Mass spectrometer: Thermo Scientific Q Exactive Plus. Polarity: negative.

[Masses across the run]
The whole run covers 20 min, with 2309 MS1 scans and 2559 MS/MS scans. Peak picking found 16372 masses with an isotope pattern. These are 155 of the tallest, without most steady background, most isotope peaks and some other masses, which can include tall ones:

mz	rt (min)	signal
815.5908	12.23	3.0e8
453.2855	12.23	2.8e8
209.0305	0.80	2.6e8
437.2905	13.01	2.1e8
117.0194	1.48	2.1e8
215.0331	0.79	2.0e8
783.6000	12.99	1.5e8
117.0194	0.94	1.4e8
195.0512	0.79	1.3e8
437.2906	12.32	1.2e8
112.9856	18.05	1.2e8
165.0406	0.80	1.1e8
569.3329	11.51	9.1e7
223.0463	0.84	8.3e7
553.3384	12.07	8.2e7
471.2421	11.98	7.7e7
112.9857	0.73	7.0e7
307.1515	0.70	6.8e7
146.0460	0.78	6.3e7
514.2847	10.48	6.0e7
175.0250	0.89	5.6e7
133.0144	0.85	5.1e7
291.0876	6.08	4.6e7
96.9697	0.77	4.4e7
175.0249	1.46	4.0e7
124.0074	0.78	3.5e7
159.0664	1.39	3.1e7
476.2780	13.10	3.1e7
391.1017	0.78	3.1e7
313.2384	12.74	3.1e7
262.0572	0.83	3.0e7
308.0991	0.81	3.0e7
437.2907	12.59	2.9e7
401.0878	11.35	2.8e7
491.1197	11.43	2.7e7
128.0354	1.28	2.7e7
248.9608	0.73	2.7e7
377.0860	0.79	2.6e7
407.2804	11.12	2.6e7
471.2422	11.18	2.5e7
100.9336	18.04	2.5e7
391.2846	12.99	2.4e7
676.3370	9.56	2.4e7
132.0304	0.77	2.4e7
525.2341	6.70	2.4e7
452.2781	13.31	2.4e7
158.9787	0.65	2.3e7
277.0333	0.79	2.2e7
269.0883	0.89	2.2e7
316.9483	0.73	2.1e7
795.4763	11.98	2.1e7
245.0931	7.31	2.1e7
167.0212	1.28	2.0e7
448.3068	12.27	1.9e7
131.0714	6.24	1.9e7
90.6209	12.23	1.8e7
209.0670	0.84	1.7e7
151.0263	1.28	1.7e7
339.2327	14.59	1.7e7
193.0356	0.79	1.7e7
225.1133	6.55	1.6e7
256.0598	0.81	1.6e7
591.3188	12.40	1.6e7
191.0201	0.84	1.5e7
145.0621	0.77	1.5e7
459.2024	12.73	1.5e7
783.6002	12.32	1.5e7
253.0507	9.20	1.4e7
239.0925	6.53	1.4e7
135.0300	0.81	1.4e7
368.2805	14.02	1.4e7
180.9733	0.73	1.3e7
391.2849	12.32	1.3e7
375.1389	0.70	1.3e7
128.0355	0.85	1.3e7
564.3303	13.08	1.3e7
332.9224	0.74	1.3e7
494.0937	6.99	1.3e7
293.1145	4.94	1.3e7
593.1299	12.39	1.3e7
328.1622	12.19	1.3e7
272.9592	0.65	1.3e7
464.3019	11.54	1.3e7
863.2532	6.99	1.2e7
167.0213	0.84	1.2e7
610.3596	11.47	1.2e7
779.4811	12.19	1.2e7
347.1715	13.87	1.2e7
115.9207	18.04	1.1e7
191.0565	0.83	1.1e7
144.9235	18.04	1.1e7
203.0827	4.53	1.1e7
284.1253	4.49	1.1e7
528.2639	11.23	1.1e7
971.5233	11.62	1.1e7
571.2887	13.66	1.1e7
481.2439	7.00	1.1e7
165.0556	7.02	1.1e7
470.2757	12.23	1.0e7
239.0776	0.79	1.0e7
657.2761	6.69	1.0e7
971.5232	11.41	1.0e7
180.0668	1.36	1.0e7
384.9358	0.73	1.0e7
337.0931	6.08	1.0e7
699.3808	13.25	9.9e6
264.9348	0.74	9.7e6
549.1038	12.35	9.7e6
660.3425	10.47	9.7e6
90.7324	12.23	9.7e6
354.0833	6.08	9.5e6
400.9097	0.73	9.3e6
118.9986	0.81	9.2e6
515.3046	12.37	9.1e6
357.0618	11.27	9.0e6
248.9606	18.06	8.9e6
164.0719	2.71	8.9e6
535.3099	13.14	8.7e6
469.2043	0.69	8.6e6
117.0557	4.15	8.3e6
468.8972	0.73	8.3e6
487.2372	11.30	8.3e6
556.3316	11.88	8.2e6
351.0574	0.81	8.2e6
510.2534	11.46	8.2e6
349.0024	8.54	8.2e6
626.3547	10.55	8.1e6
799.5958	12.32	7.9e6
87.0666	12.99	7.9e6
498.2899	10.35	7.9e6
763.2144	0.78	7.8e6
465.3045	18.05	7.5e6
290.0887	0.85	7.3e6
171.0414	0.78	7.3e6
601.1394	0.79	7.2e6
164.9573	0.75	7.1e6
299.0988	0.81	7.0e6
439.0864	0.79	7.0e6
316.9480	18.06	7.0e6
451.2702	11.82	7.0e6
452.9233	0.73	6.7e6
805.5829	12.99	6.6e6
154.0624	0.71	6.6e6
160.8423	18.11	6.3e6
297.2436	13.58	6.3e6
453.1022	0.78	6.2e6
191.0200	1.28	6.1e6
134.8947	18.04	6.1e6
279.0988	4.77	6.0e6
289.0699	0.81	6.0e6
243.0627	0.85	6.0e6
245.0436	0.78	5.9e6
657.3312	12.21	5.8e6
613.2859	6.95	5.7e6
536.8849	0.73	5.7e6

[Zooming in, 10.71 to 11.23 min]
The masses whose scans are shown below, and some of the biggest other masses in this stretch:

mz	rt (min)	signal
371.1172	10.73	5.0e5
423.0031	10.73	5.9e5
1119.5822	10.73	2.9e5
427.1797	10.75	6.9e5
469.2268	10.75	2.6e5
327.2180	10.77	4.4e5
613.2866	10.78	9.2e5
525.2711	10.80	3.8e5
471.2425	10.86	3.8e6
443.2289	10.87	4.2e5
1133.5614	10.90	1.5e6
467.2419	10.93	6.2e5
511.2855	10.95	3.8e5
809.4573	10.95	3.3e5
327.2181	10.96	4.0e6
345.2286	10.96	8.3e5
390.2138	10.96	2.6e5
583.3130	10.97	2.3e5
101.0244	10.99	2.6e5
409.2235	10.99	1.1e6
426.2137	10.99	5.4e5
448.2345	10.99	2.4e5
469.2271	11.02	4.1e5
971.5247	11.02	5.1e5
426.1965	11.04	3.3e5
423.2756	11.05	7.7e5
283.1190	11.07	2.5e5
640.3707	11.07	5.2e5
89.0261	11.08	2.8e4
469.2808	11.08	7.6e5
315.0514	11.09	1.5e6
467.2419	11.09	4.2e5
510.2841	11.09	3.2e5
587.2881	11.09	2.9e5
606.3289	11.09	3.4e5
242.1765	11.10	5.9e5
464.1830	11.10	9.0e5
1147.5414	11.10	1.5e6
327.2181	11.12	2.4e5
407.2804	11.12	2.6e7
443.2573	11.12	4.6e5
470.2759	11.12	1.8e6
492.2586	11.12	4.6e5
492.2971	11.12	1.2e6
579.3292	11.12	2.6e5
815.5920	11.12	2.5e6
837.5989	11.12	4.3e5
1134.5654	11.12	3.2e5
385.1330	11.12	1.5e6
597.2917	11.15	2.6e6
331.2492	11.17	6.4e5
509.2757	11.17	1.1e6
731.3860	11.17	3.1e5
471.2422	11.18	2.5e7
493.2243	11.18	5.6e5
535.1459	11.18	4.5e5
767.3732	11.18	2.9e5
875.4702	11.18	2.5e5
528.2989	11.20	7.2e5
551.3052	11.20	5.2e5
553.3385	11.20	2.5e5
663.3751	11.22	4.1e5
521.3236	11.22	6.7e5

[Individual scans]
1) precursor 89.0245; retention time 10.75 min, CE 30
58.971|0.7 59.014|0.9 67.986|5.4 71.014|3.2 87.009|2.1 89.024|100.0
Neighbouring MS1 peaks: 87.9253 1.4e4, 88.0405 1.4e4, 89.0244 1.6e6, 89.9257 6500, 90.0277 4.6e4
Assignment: The ion is C3H5O3-. Possibly formed in the source.

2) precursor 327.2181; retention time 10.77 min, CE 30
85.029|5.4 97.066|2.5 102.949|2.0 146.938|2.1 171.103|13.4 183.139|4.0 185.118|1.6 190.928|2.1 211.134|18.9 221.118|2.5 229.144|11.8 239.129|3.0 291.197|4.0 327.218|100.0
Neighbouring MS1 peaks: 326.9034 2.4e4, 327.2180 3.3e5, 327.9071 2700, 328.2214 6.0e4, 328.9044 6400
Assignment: Lipid FA 18:2;O3 (C18H32O5, [M-H]-), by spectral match. Only the carbons, unsaturation and extra oxygens of the chain are known. (fatty acid).
Peak assignments: 327.218 = C18H31O5- precursor | 291.197 = C18H27O3- (loss of 2 H2O) | 239.129 = C13H19O4- (loss of C5H12O) | 229.144 = C12H21O4- (loss of C6H10O) | 211.134 = C12H19O3- | 185.118 = C10H17O3- | 183.139 = C11H19O2- | 171.103 = C9H15O3- | 97.066 = C6H9O- | 85.029 = C4H5O2-

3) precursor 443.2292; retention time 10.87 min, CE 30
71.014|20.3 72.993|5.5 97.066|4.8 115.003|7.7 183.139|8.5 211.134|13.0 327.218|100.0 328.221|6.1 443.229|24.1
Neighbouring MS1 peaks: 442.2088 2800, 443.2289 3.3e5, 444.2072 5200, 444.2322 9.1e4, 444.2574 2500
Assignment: Likely formula C22H36O9 ([M-H]-, ion C22H35O9-). Estimated probability 0.84.
Peak assignments: 443.229 = C22H35O9- precursor | 327.218 = C18H31O5- | 211.134 = C12H19O3- | 183.139 = C11H19O2- | 115.003 = C4H3O4- | 97.066 = C6H9O- | 72.993 = C2HO3- | 71.014 = C3H3O2-

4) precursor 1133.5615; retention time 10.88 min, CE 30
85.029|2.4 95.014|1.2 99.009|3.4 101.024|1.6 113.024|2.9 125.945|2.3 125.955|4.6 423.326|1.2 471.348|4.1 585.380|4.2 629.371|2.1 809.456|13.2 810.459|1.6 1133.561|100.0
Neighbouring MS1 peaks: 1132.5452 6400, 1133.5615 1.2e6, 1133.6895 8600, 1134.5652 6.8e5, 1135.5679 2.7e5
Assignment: Neutral losses: C12H20O10 to 809.456.

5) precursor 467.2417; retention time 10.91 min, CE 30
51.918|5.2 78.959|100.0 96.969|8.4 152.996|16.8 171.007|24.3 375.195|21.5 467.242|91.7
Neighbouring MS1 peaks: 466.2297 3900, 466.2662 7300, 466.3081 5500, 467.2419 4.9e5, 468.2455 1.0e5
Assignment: Likely formula C21H41O9P ([M-H]-, ion C21H40O9P-). Estimated probability 0.71.
Peak assignments: 467.242 = C21H40O9P- precursor | 375.195 = C18H32O6P- (loss of C3H8O3) | 171.007 = C3H8O6P- | 152.996 = C3H6O5P- | 96.969 = H2O4P- | 78.959 = O3P-

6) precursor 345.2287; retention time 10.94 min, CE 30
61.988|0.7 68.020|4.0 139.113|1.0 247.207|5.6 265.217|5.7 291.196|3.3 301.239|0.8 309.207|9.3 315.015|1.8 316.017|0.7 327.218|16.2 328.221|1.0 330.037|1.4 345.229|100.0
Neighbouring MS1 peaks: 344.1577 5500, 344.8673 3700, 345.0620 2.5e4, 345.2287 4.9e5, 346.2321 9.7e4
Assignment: Likely formula C18H34O6 ([M-H]-, ion C18H33O6-). Estimated probability 0.97. Class: Fatty Acyls.
Peak assignments: 345.229 = C18H33O6- precursor | 327.218 = C18H31O5- (loss of H2O) | 309.207 = C18H29O4- (loss of 2 H2O) | 301.239 = C17H33O4- (loss of CO2) | 291.196 = C18H27O3- (loss of 3 H2O) | 265.217 = C17H29O2- (loss of CH4O4) | 247.207 = C17H27O- | 139.113 = C9H15O-

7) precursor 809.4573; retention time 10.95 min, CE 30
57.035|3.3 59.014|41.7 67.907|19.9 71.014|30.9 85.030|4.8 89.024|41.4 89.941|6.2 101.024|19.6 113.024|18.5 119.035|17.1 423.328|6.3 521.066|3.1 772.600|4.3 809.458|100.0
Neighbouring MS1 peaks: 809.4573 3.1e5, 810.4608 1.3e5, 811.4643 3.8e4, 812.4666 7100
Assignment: Not annotated.

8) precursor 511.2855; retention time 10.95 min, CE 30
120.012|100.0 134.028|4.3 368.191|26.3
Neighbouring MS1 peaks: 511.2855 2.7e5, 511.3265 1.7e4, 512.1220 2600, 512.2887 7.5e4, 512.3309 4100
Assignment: Candidate ion formulas, none certain: C26H43N2O6S-, score 0.59. If right, neutral C26H44N2O6S, [M-H]-. Under C26H43N2O6S-: fragment formulas: 368.191 C19H30NO4S-, 134.028 C4H8NO2S-, 120.012 C3H6NO2S-.

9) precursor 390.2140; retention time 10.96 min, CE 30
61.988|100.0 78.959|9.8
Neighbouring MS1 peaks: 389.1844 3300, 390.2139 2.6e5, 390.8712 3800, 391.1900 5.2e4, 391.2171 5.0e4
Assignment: Ion formula probably C18H32NO8-. Estimated probability 0.79.

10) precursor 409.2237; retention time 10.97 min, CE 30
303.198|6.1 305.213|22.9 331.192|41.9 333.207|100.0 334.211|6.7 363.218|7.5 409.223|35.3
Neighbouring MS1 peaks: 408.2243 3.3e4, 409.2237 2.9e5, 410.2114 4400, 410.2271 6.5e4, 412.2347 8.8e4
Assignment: The ion is C22H33O7-. Estimated probability 0.98.
Peak assignments: 409.223 = C22H33O7- precursor | 363.218 = C21H31O5- (loss of CH2O2) | 333.207 = C20H29O4- (loss of C2H4O3) | 331.192 = C20H27O4- (loss of C2H6O3) | 305.213 = C19H29O3-

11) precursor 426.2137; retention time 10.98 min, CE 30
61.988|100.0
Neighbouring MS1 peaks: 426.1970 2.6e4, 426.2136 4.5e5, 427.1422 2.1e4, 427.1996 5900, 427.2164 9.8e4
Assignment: Ion formula probably C21H32NO8-. A better scan would help confirm this. Estimated probability 0.69.

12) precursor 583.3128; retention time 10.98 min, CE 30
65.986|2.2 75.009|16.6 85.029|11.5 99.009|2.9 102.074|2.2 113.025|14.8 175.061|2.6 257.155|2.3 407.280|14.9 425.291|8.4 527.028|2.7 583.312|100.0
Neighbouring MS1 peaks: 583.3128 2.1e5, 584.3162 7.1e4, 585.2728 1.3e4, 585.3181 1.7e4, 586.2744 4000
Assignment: Tentatively CC(CCC(=O)O)C1CCC2C3C(OC4OC(C(=O)O)C(O)C(O)C4O)C(O)C4CC(O)CCC4(C)C3CCC12C or a related isomer (C30H48O11, [M-H]-). Estimated probability 0.51. Class: Steroids and steroid derivatives.
Chance of each structure for C30H48O11 [M-H]-: CC(CCC(=O)O)C1CCC2C3C(OC4OC(C(=O)O)C(O)C(O)C4O)C(O)C4CC(O)CCC4(C)C3CCC12C, p=0.07 | Cholic acid glucuronide, CC(CCC(=O)O)C1CCC2C3C(O)CC4CC(OC5OC(C(=O)O)C(O)C(O)C5O)CCC4(C)C3CC(O)C12C, p=0.05 | hyocholate 6-O-(beta-glucuronate), CC(CCC(=O)O)C1CCC2C3C(O)C(OC4OC(C(=O)O)C(O)C(O)C4O)C4CC(O)CCC4(C)C3CCC12C, p=0.04 | hyocholoyl-24-O-(beta-glucuronate), CC(CCC(=O)OC1OC(C(=O)O)C(O)C(O)C1O)C1CCC2C3C(O)C(O)C4CC(O)CCC4(C)C3CCC12C, p=0.04 | not listed, p=0.80
Peak assignments: 583.312 = C30H47O11- precursor | 425.291 = C24H41O6- | 407.280 = C24H39O5- | 257.155 = C17H21O2- | 175.061 = C7H11O5- | 113.025 = C5H5O3- | 99.009 = C4H3O3- | 85.029 = C4H5O2- | 75.009 = C2H3O3-

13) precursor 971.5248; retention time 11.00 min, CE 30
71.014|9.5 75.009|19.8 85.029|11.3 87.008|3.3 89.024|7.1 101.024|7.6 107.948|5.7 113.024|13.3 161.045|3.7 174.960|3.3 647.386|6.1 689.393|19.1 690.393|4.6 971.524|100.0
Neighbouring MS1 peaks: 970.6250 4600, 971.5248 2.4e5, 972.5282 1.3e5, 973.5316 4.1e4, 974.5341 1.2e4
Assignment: Ion formula probably C49H79O19-. Estimated probability 0.76.
Chance of each structure for C48H78O17 [M+HCOO]-: CC1OC(OC2C(OC3C(OC4CCC5(C)C(CCC6(C)C5CC=C5C7CC(C)(C)CC(O)C7(C)CCC56C)C4(C)C)OC(C(=O)O)C(O)C3O)OC(CO)C(O)C2O)C(O)C(O)C1O, p=0.13 | not listed, p=0.87
Peak assignments: 971.524 = C49H79O19- precursor | 647.386 = C29H59O15- | 161.045 = C6H9O5- | 113.024 = C5H5O3- | 101.024 = C4H5O3- | 89.024 = C3H5O3- | 87.008 = C3H3O3- | 85.029 = C4H5O2- | 75.009 = C2H3O3- | 71.014 = C3H3O2-

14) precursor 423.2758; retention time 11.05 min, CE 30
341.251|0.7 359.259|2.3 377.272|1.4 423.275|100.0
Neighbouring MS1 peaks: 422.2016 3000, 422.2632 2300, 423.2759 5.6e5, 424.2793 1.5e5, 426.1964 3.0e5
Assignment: The ion is C24H39O6-. A better scan would help confirm this. Estimated probability 0.96.
Peak assignments: 423.275 = C24H39O6- precursor | 359.259 = C23H35O3- (loss of CH2O2 + H2O)

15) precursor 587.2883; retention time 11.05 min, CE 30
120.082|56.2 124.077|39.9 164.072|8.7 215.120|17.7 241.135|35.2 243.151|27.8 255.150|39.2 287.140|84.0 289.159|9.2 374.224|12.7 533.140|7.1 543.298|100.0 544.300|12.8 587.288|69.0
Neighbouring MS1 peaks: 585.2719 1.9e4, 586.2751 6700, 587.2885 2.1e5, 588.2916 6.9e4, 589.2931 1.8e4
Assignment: Likely formula C33H40N4O6 ([M-H]-, ion C33H39N4O6-). Estimated probability 0.99. Class: Tetrapyrroles and derivatives.
Chance of each structure for C33H40N4O6 [M-H]-: CCC1=C(C)C(C=c2[nH]c(=Cc3[nH]c(CC4NC(=O)C(C)=C4CC)c(C)c3CCC(=O)O)c(CCC(=O)O)c2C)=NC1=O, p=0.26 | C=CC1=C(C)C(=O)NC1Cc1[nH]c(Cc2[nH]c3c(c2C)C(=O)CC3=C2NC(C(=O)O)C(C)C2CCC(=O)O)c(CC)c1C, p=0.07 | CCC1=C(C)C(=O)NC1=Cc1[nH]c(Cc2[nH]c(C=C3NC(=O)C(C)=C3CC)c(CCC(=O)O)c2C)c(C)c1CCC(=O)O, p=0.04 | not listed, p=0.63
Peak assignments: 587.288 = C33H39N4O6- precursor | 543.298 = C32H39N4O4- (loss of CO2) | 374.224 = C24H28N3O- | 289.159 = C21H21O- | 287.140 = C16H19N2O3- | 255.150 = C16H19N2O- | 243.151 = C15H19N2O- | 241.135 = C15H17N2O- | 215.120 = C13H15N2O- | 164.072 = C9H10NO2- | 124.077 = C7H10NO- | 120.082 = C8H10N-

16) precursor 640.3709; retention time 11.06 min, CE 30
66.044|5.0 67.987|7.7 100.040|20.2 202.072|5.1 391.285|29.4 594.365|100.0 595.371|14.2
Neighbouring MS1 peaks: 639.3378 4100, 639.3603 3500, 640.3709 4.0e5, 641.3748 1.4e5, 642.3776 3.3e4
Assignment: The ion is C33H54NO11-. Estimated probability 1.00. Class: Steroids and steroid derivatives.
Peak assignments: 594.365 = C32H52NO9- (loss of CH2O2) | 391.285 = C24H39O4- | 202.072 = C8H12NO5- | 100.040 = C4H6NO2-

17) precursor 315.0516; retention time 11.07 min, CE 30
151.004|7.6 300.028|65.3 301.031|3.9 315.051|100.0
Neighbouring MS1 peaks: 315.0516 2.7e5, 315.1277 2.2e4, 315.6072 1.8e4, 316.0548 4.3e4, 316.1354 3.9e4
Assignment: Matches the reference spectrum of Isorhamnetin. Formula C16H12O7, ion [M-H]-, structure COc1cc(-c2oc3cc(O)cc(O)c3c(=O)c2O)ccc1O. Alternative with the same formula: Tamarixetin (COc1ccc(-c2oc3cc(O)cc(O)c3c(=O)c2O)cc1O).
Peak assignments: 315.051 = C16H11O7- precursor | 300.028 = C15H8O7-•

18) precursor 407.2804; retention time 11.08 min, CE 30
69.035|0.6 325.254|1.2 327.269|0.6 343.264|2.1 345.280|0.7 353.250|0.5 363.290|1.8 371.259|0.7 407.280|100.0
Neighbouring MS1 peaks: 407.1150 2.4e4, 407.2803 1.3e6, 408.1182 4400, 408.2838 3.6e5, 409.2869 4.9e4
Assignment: Level 3: C24H40O5 | [M-H]- | cholic acid or isomer | CC(CCC(=O)O)C1CCC2C3C(O)CC4CC(O)CCC4(C)C3CC(O)C12C. (Lipids and lipid-like molecules > Steroids and steroid derivatives).
Peak assignments: 407.280 = C24H39O5- precursor | 371.259 = C24H35O3- (loss of 2 H2O) | 363.290 = C23H39O3- (loss of CO2) | 345.280 = C23H37O2- (loss of CH2O3) | 343.264 = C23H35O2- (loss of CH2O2 + H2O) | 327.269 = C23H35O- (loss of CH4O4) | 325.254 = C23H33O-

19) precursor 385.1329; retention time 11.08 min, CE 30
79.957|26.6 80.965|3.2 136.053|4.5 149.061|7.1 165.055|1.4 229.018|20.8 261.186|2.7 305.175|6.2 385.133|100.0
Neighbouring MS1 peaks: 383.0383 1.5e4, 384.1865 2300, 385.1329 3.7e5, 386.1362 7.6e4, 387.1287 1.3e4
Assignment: Likely formula C18H26O7S ([M-H]-, ion C18H25O7S-). Estimated probability 0.99. Class: Benzopyrans.
Chance of each structure for C18H26O7S [M-H]-: Cc1c(OS(=O)(=O)O)cc2c(c1C)OC(C)(CCCC(C)C(=O)O)CC2 (in silico), p=0.20 | not listed, p=0.80
Peak assignments: 385.133 = C18H25O7S- precursor | 305.175 = C18H25O4- (loss of SO3) | 261.186 = C17H25O2- | 229.018 = C9H9O5S- | 165.055 = C9H9O3- | 149.061 = C9H9O2- | 136.053 = C8H8O2-• | 80.965 = HO3S-

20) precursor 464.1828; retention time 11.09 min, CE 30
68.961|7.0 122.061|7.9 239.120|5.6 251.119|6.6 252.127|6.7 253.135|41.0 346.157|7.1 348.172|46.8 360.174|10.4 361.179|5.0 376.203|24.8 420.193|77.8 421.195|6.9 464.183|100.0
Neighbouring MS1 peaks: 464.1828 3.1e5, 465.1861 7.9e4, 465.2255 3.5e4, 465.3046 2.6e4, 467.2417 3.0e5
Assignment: Likely formula C25H27N3O6 ([M-H]-, ion C25H26N3O6-). Estimated probability 0.97. Class: Tetrapyrroles and derivatives.
Chance of each structure for C25H27N3O6 [M-H]-: Uroerythrin, C=CC1=C(C)C(=O)N=C1C=c1[nH]c(=Cc2[nH]c(O)c(C)c2CCC(=O)O)c(CCC(=O)O)c1C, p=0.43 | C=CC1=C(C)C(C=c2[nH]c(=Cc3[nH]c(O)c(C)c3CCC(=O)O)c(CCC(=O)O)c2C)=NC1=O, p=0.23 | not listed, p=0.34
Peak assignments: 464.183 = C25H26N3O6- precursor | 420.193 = C24H26N3O4- (loss of CO2) | 376.203 = C23H26N3O2- (loss of C2O4) | 348.172 = C21H22N3O2- | 346.157 = C21H20N3O2- | 253.135 = C16H17N2O- | 251.119 = C16H15N2O- | 239.120 = C15H15N2O- | 122.061 = C7H8NO-

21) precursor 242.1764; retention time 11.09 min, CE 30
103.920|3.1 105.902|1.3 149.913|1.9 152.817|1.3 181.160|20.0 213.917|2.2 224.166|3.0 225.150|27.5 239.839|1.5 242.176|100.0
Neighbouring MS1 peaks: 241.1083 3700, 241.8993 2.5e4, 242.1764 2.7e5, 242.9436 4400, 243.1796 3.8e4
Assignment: Likely formula C13H25NO3 ([M-H]-, ion C13H24NO3-). Estimated probability 0.98. Class: Fatty Acyls.
Chance of each structure for C13H25NO3 [M-H]-: 13-amino-13-oxotridecanoic acid, NC(=O)CCCCCCCCCCCC(=O)O (in silico), p=0.17 | not listed, p=0.83
Peak assignments: 242.176 = C13H24NO3- precursor | 225.150 = C13H21O3- (loss of NH3) | 224.166 = C13H22NO2- (loss of H2O) | 181.160 = C12H21O- (loss of CH3NO2)

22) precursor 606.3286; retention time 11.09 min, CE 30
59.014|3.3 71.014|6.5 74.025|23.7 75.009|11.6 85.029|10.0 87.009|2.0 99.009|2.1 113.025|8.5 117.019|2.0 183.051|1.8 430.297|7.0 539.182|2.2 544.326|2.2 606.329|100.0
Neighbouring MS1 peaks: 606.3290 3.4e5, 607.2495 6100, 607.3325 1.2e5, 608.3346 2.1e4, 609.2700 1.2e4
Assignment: Likely formula C32H49NO10 ([M-H]-, ion C32H48NO10-). Estimated probability 0.93. Class: Steroids and steroid derivatives.
Chance of each structure for C32H49NO10 [M-H]-: CC(CCC(=O)NCC(=O)O)C1CCC2C3CC=C4CC(OC5OC(C(=O)O)C(O)C(O)C5O)CCC4(C)C3CCC12C (in silico), p=0.17 | not listed, p=0.83
Peak assignments: 606.329 = C32H48NO10- precursor | 544.326 = C31H46NO7- (loss of CH2O3) | 430.297 = C26H40NO4- | 183.051 = C5H11O7- | 117.019 = C4H5O4- | 113.025 = C5H5O3- | 99.009 = C4H3O3- | 87.009 = C3H3O3- | 85.029 = C4H5O2- | 75.009 = C2H3O3- | 74.025 = C2H4NO2- | 71.014 = C3H3O2- | 59.014 = C2H3O2-

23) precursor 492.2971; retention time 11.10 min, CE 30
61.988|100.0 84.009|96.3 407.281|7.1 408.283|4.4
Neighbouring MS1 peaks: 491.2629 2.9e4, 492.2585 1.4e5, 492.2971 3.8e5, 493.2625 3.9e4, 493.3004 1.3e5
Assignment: Level 4: C27H42NO7-.
Peak assignments: 407.281 = C24H39O5- (loss of C3H3NO2) | 84.009 = C3H2NO2-

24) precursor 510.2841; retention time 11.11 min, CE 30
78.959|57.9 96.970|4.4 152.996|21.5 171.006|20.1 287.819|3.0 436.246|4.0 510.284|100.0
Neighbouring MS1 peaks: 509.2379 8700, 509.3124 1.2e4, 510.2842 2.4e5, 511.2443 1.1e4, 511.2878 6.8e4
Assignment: Likely formula C23H46NO9P ([M-H]-, ion C23H45NO9P-). Estimated probability 0.97.
Chance of each structure for C23H46NO9P [M-H]-: CCCCCCCCCCCCCCCCC(=O)NC(COP(=O)(O)OCC(O)CO)C(=O)O (in silico), p=0.12 | 1-(2-methoxy-6Z-hexadecenyl)-glycero-3-phosphoserine, CCCCCCCCCC=CCCCC(COCC(O)COP(=O)(O)OCC(N)C(=O)O)OC, p=0.05 | not listed, p=0.83
Peak assignments: 510.284 = C23H45NO9P- precursor | 436.246 = C20H39NO7P- (loss of C3H6O2) | 171.006 = C3H8O6P- | 152.996 = C3H6O5P- | 96.970 = H2O4P- | 78.959 = O3P-

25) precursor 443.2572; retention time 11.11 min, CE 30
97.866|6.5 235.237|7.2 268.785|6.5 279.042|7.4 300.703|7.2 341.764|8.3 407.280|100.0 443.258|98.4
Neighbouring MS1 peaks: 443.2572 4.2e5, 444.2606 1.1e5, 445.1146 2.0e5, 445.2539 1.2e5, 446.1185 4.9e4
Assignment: Appears at about the same time as scan 18, and the two masses fit one molecule, C24H40O5, as [M-H]- there and [M+Cl]- here. Tentatively cholic acid, CC(CCC(=O)O)C1CCC2C3C(O)CC4CC(O)CCC4(C)C3CC(O)C12C (C24H40O5, [M+Cl]-). Estimated probability 0.56. Class: Steroids and steroid derivatives.
Chance of each structure for C24H40O5 [M+Cl]-: cholic acid, CC(CCC(=O)O)C1CCC2C3C(O)CC4CC(O)CCC4(C)C3CC(O)C12C, p=0.56 | Muricholic acid, CC(CCC(=O)O)C1CCC2C3C(O)C(O)C4CC(O)CCC4(C)C3CCC12C, p=0.05 | 1,3,12-Trihydroxycholan-24-oic acid, CC(CCC(=O)O)C1CCC2C3CCC4CC(O)CC(O)C4(C)C3CC(O)C12C, p=0.04 | not listed, p=0.35
Peak assignments: 443.258 = C24H40ClO5- precursor | 407.280 = C24H39O5- (loss of HCl)

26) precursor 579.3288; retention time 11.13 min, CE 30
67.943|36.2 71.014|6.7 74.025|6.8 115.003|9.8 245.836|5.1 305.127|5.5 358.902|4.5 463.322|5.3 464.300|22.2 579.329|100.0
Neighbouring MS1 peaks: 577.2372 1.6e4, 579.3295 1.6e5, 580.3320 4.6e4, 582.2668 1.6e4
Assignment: The ion is C30H47N2O9-. A better scan would help confirm this.

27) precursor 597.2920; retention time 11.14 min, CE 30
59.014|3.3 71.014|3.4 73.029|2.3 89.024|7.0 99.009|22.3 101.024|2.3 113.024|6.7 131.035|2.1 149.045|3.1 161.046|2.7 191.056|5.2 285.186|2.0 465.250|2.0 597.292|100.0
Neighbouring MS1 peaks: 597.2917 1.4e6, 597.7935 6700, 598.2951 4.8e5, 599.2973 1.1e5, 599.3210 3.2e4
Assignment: Likely formula C30H46O12 ([M-H]-, ion C30H45O12-). Estimated probability 0.97.
Peak assignments: 597.292 = C30H45O12- precursor | 465.250 = C25H37O8- | 285.186 = C19H25O2- | 191.056 = C7H11O6- | 161.046 = C6H9O5- | 149.045 = C5H9O5- | 131.035 = C5H7O4- | 113.024 = C5H5O3- | 101.024 = C4H5O3- | 99.009 = C4H3O3- | 89.024 = C3H5O3- | 73.029 = C3H5O2- | 71.014 = C3H3O2- | 59.014 = C2H3O2-

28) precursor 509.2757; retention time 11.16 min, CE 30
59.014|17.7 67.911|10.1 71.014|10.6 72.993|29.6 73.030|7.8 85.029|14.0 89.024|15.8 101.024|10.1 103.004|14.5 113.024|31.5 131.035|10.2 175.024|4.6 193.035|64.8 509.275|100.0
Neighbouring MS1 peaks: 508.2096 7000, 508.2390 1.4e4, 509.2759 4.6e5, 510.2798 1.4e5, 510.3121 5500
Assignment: Level 4: C27H42O9 | [M-H]-.
Peak assignments: 509.275 = C27H41O9- precursor | 193.035 = C6H9O7- | 175.024 = C6H7O6- | 131.035 = C5H7O4- | 113.024 = C5H5O3- | 103.004 = C3H3O4- | 101.024 = C4H5O3- | 89.024 = C3H5O3- | 85.029 = C4H5O2- | 73.030 = C3H5O2- | 72.993 = C2HO3- | 71.014 = C3H3O2- | 59.014 = C2H3O2-

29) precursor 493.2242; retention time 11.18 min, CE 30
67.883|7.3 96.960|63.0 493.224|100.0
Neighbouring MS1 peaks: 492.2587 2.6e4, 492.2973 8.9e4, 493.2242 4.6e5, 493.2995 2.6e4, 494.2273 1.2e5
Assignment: Tentatively Ursodeoxycholic acid 3-sulfate, CC(CCC(=O)O)C1CCC2C3C(O)CC4CC(OS(=O)(=O)O)CCC4(C)C3CCC12C or a related isomer (C24H40O7S, [M+Na-2H]-). This ion alone may not settle the call. Estimated probability 0.64.
Peak assignments: 493.224 = C24H38NaO7S- precursor | 96.960 = HO4S-

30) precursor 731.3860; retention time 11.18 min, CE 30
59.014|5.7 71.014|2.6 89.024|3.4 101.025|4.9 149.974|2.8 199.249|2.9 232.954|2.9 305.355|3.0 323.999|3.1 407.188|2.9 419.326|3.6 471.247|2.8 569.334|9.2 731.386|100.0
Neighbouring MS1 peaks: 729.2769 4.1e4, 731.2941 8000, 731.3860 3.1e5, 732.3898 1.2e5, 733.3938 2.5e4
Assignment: Ion formula probably C36H59O15-. Estimated probability 0.79.
Peak assignments: 731.386 = C36H59O15- precursor | 569.334 = C30H49O10- | 101.025 = C4H5O3- | 89.024 = C3H5O3- | 71.014 = C3H3O2- | 59.014 = C2H3O2-

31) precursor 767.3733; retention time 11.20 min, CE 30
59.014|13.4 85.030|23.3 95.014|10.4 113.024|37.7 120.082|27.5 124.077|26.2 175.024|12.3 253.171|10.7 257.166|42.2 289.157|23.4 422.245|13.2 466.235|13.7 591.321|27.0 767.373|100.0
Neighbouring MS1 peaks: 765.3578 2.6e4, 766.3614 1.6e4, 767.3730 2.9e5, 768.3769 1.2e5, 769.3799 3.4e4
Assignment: No confident match or formula.

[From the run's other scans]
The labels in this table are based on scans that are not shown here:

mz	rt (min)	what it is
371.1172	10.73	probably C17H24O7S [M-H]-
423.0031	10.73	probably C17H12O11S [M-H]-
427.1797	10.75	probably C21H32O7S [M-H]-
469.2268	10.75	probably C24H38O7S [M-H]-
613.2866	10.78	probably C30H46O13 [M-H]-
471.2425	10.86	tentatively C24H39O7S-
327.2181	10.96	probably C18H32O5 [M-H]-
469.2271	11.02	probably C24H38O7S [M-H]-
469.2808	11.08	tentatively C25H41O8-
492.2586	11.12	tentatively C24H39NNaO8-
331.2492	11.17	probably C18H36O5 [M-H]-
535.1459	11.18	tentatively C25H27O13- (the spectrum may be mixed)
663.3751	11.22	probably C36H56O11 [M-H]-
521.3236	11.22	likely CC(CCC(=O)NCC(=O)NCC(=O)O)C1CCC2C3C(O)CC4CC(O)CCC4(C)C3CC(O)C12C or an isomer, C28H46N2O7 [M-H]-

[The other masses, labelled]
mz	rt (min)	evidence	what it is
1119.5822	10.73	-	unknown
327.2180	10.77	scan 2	putatively FA 18:2;O3, C18H32O5 [M-H]-
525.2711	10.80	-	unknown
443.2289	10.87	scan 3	probably C22H36O9 [M-H]-
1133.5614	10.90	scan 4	unknown
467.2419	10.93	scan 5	probably C21H41O9P [M-H]-
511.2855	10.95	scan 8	unknown
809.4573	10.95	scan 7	unknown
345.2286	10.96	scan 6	probably C18H34O6 [M-H]-
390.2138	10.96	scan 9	tentatively C18H32NO8-
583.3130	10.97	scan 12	tentatively CC(CCC(=O)O)C1CCC2C3C(OC4OC(C(=O)O)C(O)C(O)C4O)C(O)C4CC(O)CCC4(C)C3CCC12C or an isomer, C30H48O11 [M-H]-
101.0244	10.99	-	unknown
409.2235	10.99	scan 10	C22H33O7-
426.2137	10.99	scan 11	tentatively C21H32NO8-
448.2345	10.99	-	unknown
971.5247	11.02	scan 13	tentatively C49H79O19-
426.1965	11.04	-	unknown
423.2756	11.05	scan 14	probably C24H39O6-
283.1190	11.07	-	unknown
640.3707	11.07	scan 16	C33H54NO11-
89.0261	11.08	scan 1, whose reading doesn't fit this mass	unknown
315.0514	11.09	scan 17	putatively Isorhamnetin or an isomer, C16H12O7 [M-H]-
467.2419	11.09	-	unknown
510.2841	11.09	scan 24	probably C23H46NO9P [M-H]-
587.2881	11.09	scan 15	probably C33H40N4O6 [M-H]-
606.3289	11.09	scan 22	probably C32H49NO10 [M-H]-
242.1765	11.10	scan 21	probably C13H25NO3 [M-H]-
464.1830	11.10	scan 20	probably C25H27N3O6 [M-H]-
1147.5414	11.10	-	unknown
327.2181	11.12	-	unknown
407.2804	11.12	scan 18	tentatively cholic acid or an isomer, C24H40O5 [M-H]-
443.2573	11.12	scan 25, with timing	probably [M+Cl]- of the molecule that gives 407.2804 (tentatively cholic acid or an isomer)
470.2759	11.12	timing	probably [M+NO3]- of the molecule that gives 407.2804 (tentatively cholic acid or an isomer)
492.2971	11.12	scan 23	C27H42NO7-
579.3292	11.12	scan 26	probably C30H47N2O9-
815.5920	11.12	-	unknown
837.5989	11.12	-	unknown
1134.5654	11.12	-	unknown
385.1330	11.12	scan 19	probably C18H26O7S [M-H]-
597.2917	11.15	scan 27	probably C30H46O12 [M-H]-
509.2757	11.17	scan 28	probably C27H42O9 [M-H]-
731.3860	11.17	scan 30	tentatively C36H59O15-
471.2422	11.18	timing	probably [M-H]- of the molecule that gives 493.2243 (tentatively Ursodeoxycholic acid 3-sulfate or an isomer)
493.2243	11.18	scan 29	tentatively Ursodeoxycholic acid 3-sulfate or an isomer, C24H40O7S [M+Na-2H]-
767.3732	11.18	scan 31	unknown
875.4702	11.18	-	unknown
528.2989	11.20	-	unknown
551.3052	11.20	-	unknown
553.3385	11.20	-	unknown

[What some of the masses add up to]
- At 11.12 min, 3 masses probably come from one molecule, tentatively cholic acid or an isomer (C24H40O5): 407.2804 [M-H]-, 443.2573 [M+Cl]- and 470.2759 [M+NO3]-.
- At 11.18 min, 2 masses probably come from one molecule, tentatively Ursodeoxycholic acid 3-sulfate or an isomer (C24H40O7S): 493.2243 [M+Na-2H]- and 471.2422 [M-H]-.